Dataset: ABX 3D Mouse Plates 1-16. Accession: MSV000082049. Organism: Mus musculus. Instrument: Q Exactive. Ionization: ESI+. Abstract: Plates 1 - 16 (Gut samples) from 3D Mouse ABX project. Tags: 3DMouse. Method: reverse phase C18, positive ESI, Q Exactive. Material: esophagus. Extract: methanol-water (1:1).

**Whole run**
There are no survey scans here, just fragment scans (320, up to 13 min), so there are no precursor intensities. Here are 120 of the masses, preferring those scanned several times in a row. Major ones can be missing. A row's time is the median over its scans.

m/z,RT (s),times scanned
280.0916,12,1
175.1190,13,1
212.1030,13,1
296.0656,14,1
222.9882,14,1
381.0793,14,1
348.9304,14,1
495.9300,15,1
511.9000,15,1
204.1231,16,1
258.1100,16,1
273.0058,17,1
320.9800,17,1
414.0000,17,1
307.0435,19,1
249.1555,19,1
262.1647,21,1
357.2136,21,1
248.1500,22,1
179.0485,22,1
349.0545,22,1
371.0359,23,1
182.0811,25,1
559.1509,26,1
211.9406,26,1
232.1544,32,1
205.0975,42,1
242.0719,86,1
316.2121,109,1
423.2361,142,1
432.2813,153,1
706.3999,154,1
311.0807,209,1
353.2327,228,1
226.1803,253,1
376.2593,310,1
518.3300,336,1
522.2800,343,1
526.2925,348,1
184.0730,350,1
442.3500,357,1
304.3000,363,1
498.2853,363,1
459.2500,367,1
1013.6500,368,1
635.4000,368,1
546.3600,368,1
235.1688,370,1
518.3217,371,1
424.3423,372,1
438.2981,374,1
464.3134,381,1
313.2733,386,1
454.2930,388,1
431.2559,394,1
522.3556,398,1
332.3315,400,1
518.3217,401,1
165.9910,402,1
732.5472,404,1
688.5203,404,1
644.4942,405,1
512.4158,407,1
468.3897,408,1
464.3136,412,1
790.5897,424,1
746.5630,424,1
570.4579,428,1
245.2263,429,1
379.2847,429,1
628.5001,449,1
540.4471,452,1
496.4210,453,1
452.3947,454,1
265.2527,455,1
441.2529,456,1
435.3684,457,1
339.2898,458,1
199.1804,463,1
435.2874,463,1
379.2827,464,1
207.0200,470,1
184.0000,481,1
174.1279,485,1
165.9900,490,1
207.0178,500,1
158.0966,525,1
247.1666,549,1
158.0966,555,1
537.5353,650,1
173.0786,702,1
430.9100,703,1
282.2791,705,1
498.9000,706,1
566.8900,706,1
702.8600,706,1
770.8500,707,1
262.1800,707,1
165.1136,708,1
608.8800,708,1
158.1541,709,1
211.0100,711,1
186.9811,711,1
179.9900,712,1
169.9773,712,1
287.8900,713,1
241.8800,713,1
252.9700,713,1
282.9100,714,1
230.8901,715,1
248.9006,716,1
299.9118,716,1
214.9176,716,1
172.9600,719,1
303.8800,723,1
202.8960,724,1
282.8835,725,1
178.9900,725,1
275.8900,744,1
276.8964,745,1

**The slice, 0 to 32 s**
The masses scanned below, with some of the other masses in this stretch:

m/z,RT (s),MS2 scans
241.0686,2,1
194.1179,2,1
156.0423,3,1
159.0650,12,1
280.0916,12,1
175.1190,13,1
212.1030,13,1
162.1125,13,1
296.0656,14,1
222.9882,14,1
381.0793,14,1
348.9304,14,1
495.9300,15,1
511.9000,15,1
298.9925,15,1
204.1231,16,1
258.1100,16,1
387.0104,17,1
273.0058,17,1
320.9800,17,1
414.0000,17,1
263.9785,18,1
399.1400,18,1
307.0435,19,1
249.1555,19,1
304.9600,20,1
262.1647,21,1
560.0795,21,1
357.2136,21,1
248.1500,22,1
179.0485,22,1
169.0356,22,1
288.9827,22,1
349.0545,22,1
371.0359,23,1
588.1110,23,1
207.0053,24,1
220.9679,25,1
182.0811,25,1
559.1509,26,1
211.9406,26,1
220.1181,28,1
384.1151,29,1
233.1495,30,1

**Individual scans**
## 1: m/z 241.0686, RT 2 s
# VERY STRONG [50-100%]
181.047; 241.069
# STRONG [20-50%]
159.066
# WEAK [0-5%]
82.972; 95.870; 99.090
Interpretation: [M+Na]+ of C9H14O6; probably triacetin, CC(=O)OCC(COC(C)=O)OC(C)=O or a near isomer.
Candidates for C9H14O6 [M+Na]+, with the chance of each: triacetin, CC(=O)OCC(COC(C)=O)OC(C)=O (44%); dimethyl 3-acetyloxypentanedioate, COC(=O)CC(CC(=O)OC)OC(C)=O (6%); none of these (50%)
Fragment ions: 159.066 = C7H11O4+; 181.047 = C7H10NaO4+; 241.069 = C9H14NaO6+ precursor

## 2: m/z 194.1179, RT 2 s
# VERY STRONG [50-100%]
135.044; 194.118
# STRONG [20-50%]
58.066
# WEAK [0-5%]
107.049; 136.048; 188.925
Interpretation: [M]+ of C11H16NO2; best candidate, uncertain: (4-carboxyphenyl)methyl-trimethylazanium, C[N+](C)(C)Cc1ccc(C(=O)O)cc1.
Candidates for C11H16NO2 [M]+, with the chance of each: (4-carboxyphenyl)methyl-trimethylazanium, C[N+](C)(C)Cc1ccc(C(=O)O)cc1 (58%); (3-carboxyphenyl)methyl-trimethylazanium, C[N+](C)(C)Cc1cccc(C(=O)O)c1 (6%); none of these (36%)
Fragment ions: 58.066 = C3H8N+; 107.049 = C7H7O+; 135.044 = C8H7O2+; 194.118 = C11H16NO2+ precursor

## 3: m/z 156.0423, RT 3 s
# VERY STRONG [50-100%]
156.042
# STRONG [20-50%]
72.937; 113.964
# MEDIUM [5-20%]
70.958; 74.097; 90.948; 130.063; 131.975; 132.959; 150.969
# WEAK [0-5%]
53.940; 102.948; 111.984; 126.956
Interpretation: Likely inorganic or metal-containing ion. A better scan would help confirm this.

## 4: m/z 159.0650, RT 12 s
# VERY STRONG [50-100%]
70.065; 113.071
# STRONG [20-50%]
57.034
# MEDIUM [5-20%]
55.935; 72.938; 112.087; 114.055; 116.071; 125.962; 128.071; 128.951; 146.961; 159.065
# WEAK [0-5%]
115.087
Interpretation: Low-mass fragments fit 114.055 C5H8NO2+, 113.071 C5H9N2O+, 57.034 C3H5O+.

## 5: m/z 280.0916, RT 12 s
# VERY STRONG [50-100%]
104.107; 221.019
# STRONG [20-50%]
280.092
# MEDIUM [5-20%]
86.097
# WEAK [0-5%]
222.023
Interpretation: Glycero-3-phosphocholine, C[N+](C)(C)CCOP(=O)([O-])OCC(O)CO; C8H20NO6P, [M+Na]+. No standard was run.
Candidates for C8H20NO6P [M+Na]+, with the chance of each: Glycero-3-phosphocholine, C[N+](C)(C)CCOP(=O)([O-])OCC(O)CO (98%); none of these (2%)
Fragment ions: 86.097 = C5H12N+; 104.107 = C5H14NO+ choline; 221.019 = C5H11NaO6P+ from *CCOP(=O)([O-])OCC(O)CO; 280.092 = C8H20NNaO6P+ precursor

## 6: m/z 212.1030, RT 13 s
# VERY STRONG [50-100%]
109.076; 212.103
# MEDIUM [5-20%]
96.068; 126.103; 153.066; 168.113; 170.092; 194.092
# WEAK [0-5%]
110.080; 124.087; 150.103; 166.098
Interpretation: [M+H]+ of C9H13N3O3, probably N-Acetyl-3-methylhistidine, CC(=O)NC(Cc1cncn1C)C(=O)O.
Candidates for C9H13N3O3 [M+H]+, with the chance of each: N-Acetyl-3-methylhistidine, CC(=O)NC(Cc1cncn1C)C(=O)O (71%); N-Acetyl-1-methyl-histidine, CC(=O)NC(Cc1cn(C)cn1)C(=O)O (7%); none of these (22%)
Fragment ions: 109.076 = C6H9N2+; 126.103 = C6H12N3+; 153.066 = C7H9N2O2+ from *C(Cc1cncn1C)C(=O)O; 166.098 = C8H12N3O+; 168.113 = C8H14N3O+; 170.092 = C7H12N3O2+; 194.092 = C9H12N3O2+; 212.103 = C9H14N3O3+ precursor

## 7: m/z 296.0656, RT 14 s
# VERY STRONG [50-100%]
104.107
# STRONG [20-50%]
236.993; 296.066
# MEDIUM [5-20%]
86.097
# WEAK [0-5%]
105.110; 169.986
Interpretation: Elutes with scan 5, and together they fit one molecule, C8H20NO6P, as [M+Na]+ there and [M+K]+ here. [M+K]+ of C8H20NO6P, probably Glycero-3-phosphocholine, C[N+](C)(C)CCOP(=O)([O-])OCC(O)CO.
Candidates for C8H20NO6P [M+K]+, with the chance of each: Glycero-3-phosphocholine, C[N+](C)(C)CCOP(=O)([O-])OCC(O)CO (87%); none of these (13%)
Fragment ions: 86.097 = C5H12N+; 104.107 = C5H14NO+ choline; 236.993 = C5H11KO6P+ from *CCOP(=O)([O-])OCC(O)CO; 296.066 = C8H20KNO6P+ precursor

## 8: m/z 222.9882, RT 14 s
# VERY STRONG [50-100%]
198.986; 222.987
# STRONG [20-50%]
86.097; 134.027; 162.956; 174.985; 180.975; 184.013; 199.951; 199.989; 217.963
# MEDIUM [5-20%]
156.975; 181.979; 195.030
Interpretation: Mass differences fit CH4S to 174.985.

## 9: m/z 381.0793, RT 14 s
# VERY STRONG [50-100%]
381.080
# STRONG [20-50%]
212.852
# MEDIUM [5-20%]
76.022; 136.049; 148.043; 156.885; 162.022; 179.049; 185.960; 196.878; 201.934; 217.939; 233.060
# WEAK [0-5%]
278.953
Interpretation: Likely inorganic or metal-containing ion.

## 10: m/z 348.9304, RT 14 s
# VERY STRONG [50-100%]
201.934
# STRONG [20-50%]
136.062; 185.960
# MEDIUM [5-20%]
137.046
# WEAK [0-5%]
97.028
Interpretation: Likely inorganic or metal-containing ion.

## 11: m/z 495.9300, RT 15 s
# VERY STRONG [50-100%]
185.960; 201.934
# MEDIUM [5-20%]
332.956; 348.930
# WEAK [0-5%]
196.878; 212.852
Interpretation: Likely inorganic or metal-containing ion.

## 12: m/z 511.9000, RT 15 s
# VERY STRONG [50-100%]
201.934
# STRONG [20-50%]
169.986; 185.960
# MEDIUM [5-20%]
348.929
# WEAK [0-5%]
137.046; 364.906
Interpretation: Likely inorganic or metal-containing ion.

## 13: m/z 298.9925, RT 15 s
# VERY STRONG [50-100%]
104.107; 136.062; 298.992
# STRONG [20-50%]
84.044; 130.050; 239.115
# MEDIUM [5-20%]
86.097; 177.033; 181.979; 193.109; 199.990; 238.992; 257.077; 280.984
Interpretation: Low-mass fragments fit 86.097 C5H12N+, 84.044 C4H6NO+. Commonly read as 84.044 (glutamate or glutamine fragment), though other structures fit.

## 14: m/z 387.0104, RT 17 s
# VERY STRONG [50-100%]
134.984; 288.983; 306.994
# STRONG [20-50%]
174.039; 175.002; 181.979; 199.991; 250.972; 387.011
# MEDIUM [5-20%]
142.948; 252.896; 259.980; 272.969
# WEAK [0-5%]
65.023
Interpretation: Best ion formula, uncertain: C10H13KN4O8P+.
Fragment ions: 65.023 = CH5O3+; 174.039 = C4H6N4O4+•; 250.972 = C5H9KO7P+; 272.969 = C6H7KN2O6P+; 387.011 = C10H13KN4O8P+ precursor

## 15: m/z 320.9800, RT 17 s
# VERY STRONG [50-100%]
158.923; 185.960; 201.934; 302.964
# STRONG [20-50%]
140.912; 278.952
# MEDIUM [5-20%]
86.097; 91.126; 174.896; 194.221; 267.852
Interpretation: Likely inorganic or metal-containing ion.

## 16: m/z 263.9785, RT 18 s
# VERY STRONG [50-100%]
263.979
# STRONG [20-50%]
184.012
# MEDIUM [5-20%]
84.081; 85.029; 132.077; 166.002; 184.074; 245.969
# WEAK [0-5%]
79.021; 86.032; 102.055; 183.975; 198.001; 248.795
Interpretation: Mass differences fit H2O to 245.969, HPO3 to 184.012, H3PO4 to 166.002.

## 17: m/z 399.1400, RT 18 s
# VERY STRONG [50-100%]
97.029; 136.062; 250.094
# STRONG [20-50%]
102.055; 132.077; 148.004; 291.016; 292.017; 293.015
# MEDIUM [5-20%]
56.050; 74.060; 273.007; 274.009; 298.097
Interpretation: Low-mass fragments fit 136.062 C5H6N5+, 102.055 C4H8NO2+, 97.029 C5H5O2+, 74.060 C3H8NO+, 56.050 C3H6N+. Commonly read as 136.062 (protonated adenine), though other structures fit.

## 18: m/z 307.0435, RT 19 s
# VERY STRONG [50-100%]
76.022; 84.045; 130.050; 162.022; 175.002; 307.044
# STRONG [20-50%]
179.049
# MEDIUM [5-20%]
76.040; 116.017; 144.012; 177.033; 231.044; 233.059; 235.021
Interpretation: Mass differences fit C5H8O4 to 175.002. Low-mass fragments fit 130.050 C5H8NO3+, 84.045 C4H6NO+, 76.040 C2H6NO2+. Commonly read as 84.045 (glutamate or glutamine fragment), though other structures fit. Tentative formulas, best first: C8H12N4O7P+ 0.10.

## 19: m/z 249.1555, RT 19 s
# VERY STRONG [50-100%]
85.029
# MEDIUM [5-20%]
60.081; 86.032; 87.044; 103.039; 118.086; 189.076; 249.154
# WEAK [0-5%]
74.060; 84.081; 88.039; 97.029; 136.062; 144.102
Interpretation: Low-mass fragments fit 118.086 C5H12NO2+, 85.029 C4H5O2+, 60.081 C3H10N+. Commonly read as 85.029 (the acylcarnitine marker), though other structures fit. Tentative formulas, best first: C9H21N4O4+ 0.18.

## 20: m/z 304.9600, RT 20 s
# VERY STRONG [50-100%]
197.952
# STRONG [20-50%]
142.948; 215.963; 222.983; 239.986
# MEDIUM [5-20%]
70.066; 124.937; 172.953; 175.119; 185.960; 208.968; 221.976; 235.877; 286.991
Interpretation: Likely inorganic or metal-containing ion.

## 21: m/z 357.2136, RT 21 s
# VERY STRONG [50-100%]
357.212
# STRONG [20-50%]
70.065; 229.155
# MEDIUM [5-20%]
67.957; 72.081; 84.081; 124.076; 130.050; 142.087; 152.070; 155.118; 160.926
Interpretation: Best ion formula, uncertain: C16H29N4O5+.
Fragment ions: 70.065 = C4H8N+; 72.081 = C4H10N+; 84.081 = C5H10N+; 124.076 = C7H10NO+; 130.050 = C5H8NO3+; 142.087 = C7H12NO2+; 152.070 = C8H10NO2+; 155.118 = C8H15N2O+; 229.155 = C11H21N2O3+; 357.212 = C16H29N4O5+ precursor

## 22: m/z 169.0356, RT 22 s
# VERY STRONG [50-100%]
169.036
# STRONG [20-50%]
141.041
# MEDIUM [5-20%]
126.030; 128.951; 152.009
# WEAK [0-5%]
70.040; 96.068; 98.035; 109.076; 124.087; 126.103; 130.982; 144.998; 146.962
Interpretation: [M+H]+ of C5H4N4O3, probably Uric acid, O=c1[nH]c(=O)c2[nH]c(O)nc2[nH]1.
Candidates for C5H4N4O3 [M+H]+, with the chance of each: Uric acid, O=c1[nH]c(=O)c2[nH]c(O)nc2[nH]1 (84%); 2,4-dihydro-1H-pyrazolo[4,3-d]pyrimidine-3,5,7-trione, O=c1[nH]c(=O)c2[nH][nH]c(=O)c2[nH]1 (4%); none of these (12%)
Fragment ions: 98.035 = C3H4N3O+; 126.030 = C4H4N3O2+; 141.041 = C4H5N4O2+; 169.036 = C5H5N4O3+ precursor

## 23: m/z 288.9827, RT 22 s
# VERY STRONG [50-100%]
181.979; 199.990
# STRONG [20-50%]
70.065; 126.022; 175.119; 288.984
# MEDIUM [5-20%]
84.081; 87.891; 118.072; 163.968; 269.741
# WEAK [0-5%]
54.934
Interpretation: Low-mass fragments fit 84.081 C5H10N+, 70.065 C4H8N+. Commonly read as 70.065 (proline immonium), though other structures fit.

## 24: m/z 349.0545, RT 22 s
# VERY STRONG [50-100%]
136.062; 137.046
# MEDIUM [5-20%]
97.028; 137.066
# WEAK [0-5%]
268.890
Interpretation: Ion formula C10H14N4O8P+; adduct and structure open. This ion alone may not settle the call.

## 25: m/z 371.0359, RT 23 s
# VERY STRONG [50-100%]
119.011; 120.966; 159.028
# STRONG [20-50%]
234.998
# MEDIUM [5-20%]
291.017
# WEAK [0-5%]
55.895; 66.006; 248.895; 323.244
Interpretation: [M+Na]+ of C10H13N4O8P, probably Inosine-5'-monophosphate, O=c1nc[nH]c2c1ncn2C1OC(COP(=O)(O)O)C(O)C1O.
Candidates for C10H13N4O8P [M+Na]+, with the chance of each: Inosine-5'-monophosphate, O=c1nc[nH]c2c1ncn2C1OC(COP(=O)(O)O)C(O)C1O (74%); none of these (26%)
Fragment ions: 119.011 = C5H4NaO2+; 159.028 = C5H4N4NaO+

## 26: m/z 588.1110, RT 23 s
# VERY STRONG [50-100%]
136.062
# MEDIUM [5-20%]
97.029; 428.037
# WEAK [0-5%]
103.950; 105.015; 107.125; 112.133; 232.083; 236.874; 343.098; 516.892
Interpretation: Tentatively CCOC1OC(COP(=O)(O)OP(=O)(O)OCC2OC(n3cnc4c(N)ncnc43)C(O)C2O)C(O)C1O or a related isomer (C17H27N5O14P2, [M+H]+).
Fragment ions: 97.029 = C5H5O2+; 136.062 = C5H6N5+

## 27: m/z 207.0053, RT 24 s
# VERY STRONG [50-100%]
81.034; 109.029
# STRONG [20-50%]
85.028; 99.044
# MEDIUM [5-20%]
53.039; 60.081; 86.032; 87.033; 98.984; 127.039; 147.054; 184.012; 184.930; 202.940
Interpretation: Best ion formula, uncertain: C6H8O6P+.
Fragment ions: 53.039 = C4H5+; 81.034 = C5H5O+; 85.028 = C4H5O2+; 98.984 = H4O4P+; 99.044 = C5H7O2+; 109.029 = C6H5O2+; 127.039 = C6H7O3+

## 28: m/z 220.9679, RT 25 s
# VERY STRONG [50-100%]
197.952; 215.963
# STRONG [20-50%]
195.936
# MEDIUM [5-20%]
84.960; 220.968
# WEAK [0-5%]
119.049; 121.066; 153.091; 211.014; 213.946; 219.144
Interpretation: Likely inorganic or metal-containing ion.

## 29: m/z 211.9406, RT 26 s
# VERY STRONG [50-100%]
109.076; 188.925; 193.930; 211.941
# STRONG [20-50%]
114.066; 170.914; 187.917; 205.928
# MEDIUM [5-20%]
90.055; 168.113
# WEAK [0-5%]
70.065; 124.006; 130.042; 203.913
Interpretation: Likely inorganic or metal-containing ion.

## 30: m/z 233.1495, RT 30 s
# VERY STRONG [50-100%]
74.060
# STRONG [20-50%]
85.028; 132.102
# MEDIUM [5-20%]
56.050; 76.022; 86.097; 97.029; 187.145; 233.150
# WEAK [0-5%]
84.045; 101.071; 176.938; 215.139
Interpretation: Likely formula C10H20N2O4 ([M+H]+, ion C10H21N2O4+).
Fragment ions: 56.050 = C3H6N+; 74.060 = C3H8NO+; 85.028 = C4H5O2+; 86.097 = C5H12N+; 97.029 = C5H5O2+; 132.102 = C6H14NO2+; 187.145 = C9H19N2O2+; 233.150 = C10H21N2O4+ precursor

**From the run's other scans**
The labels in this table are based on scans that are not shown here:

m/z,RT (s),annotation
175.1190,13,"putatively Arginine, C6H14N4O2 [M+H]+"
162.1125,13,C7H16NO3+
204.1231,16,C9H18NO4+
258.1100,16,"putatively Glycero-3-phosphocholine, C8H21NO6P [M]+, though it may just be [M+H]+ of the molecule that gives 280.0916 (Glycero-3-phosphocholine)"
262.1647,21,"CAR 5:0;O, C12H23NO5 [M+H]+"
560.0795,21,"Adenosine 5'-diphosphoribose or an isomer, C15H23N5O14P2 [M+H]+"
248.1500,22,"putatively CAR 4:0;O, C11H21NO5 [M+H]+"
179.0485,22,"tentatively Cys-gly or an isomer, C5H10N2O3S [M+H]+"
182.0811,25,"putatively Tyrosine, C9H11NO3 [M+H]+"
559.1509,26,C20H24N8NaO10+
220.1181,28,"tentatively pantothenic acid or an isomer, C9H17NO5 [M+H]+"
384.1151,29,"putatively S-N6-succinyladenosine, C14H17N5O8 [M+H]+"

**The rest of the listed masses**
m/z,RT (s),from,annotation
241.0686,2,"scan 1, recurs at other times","likely triacetin or an isomer, C9H14O6 [M+Na]+ (perhaps background, or a peak's tail)"
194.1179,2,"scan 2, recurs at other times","tentatively (4-carboxyphenyl)methyl-trimethylazanium, C11H16NO2 [M]+, usually a lab contaminant (perhaps background, or a peak's tail)"
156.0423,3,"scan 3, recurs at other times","probably an inorganic or metal-containing ion (perhaps background, or a peak's tail)"
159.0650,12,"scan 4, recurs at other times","unknown (perhaps background, or a peak's tail)"
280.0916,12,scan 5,"Glycero-3-phosphocholine, C8H20NO6P [M+Na]+"
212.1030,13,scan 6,"likely N-Acetyl-3-methylhistidine, C9H13N3O3 [M+H]+"
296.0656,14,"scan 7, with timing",probably [M+K]+ of the molecule that gives 280.0916 (Glycero-3-phosphocholine)
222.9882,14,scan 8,unknown
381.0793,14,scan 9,probably an inorganic or metal-containing ion
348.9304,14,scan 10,probably an inorganic or metal-containing ion
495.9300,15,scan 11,probably an inorganic or metal-containing ion
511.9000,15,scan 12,probably an inorganic or metal-containing ion
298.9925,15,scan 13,unknown
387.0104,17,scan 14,tentatively C10H13KN4O8P+
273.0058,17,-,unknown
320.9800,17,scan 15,probably an inorganic or metal-containing ion
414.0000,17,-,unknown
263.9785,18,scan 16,unknown
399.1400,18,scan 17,unknown
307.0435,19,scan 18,unknown
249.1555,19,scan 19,unknown
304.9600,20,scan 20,probably an inorganic or metal-containing ion
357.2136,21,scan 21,tentatively C16H29N4O5+
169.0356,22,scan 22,"likely Uric acid, C5H4N4O3 [M+H]+"
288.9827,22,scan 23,unknown
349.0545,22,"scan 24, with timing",probably [M+H]+ of the molecule that gives 371.0359 (likely Inosine-5'-monophosphate)
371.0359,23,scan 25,"likely Inosine-5'-monophosphate, C10H13N4O8P [M+Na]+"
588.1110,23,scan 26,"tentatively CCOC1OC(COP(=O)(O)OP(=O)(O)OCC2OC(n3cnc4c(N)ncnc43)C(O)C2O)C(O)C1O or an isomer, C17H27N5O14P2 [M+H]+"
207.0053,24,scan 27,tentatively C6H8O6P+
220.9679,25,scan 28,probably an inorganic or metal-containing ion
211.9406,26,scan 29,probably an inorganic or metal-containing ion
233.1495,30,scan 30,probably C10H20N2O4 [M+H]+

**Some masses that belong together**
- At 12 s, 2 masses probably come from one molecule, Glycero-3-phosphocholine (C8H20NO6P): 280.0916 [M+Na]+ and 296.0656 [M+K]+.
- At 23 s, 2 masses probably come from one molecule, likely Inosine-5'-monophosphate (C10H13N4O8P): 371.0359 [M+Na]+ and 349.0545 [M+H]+.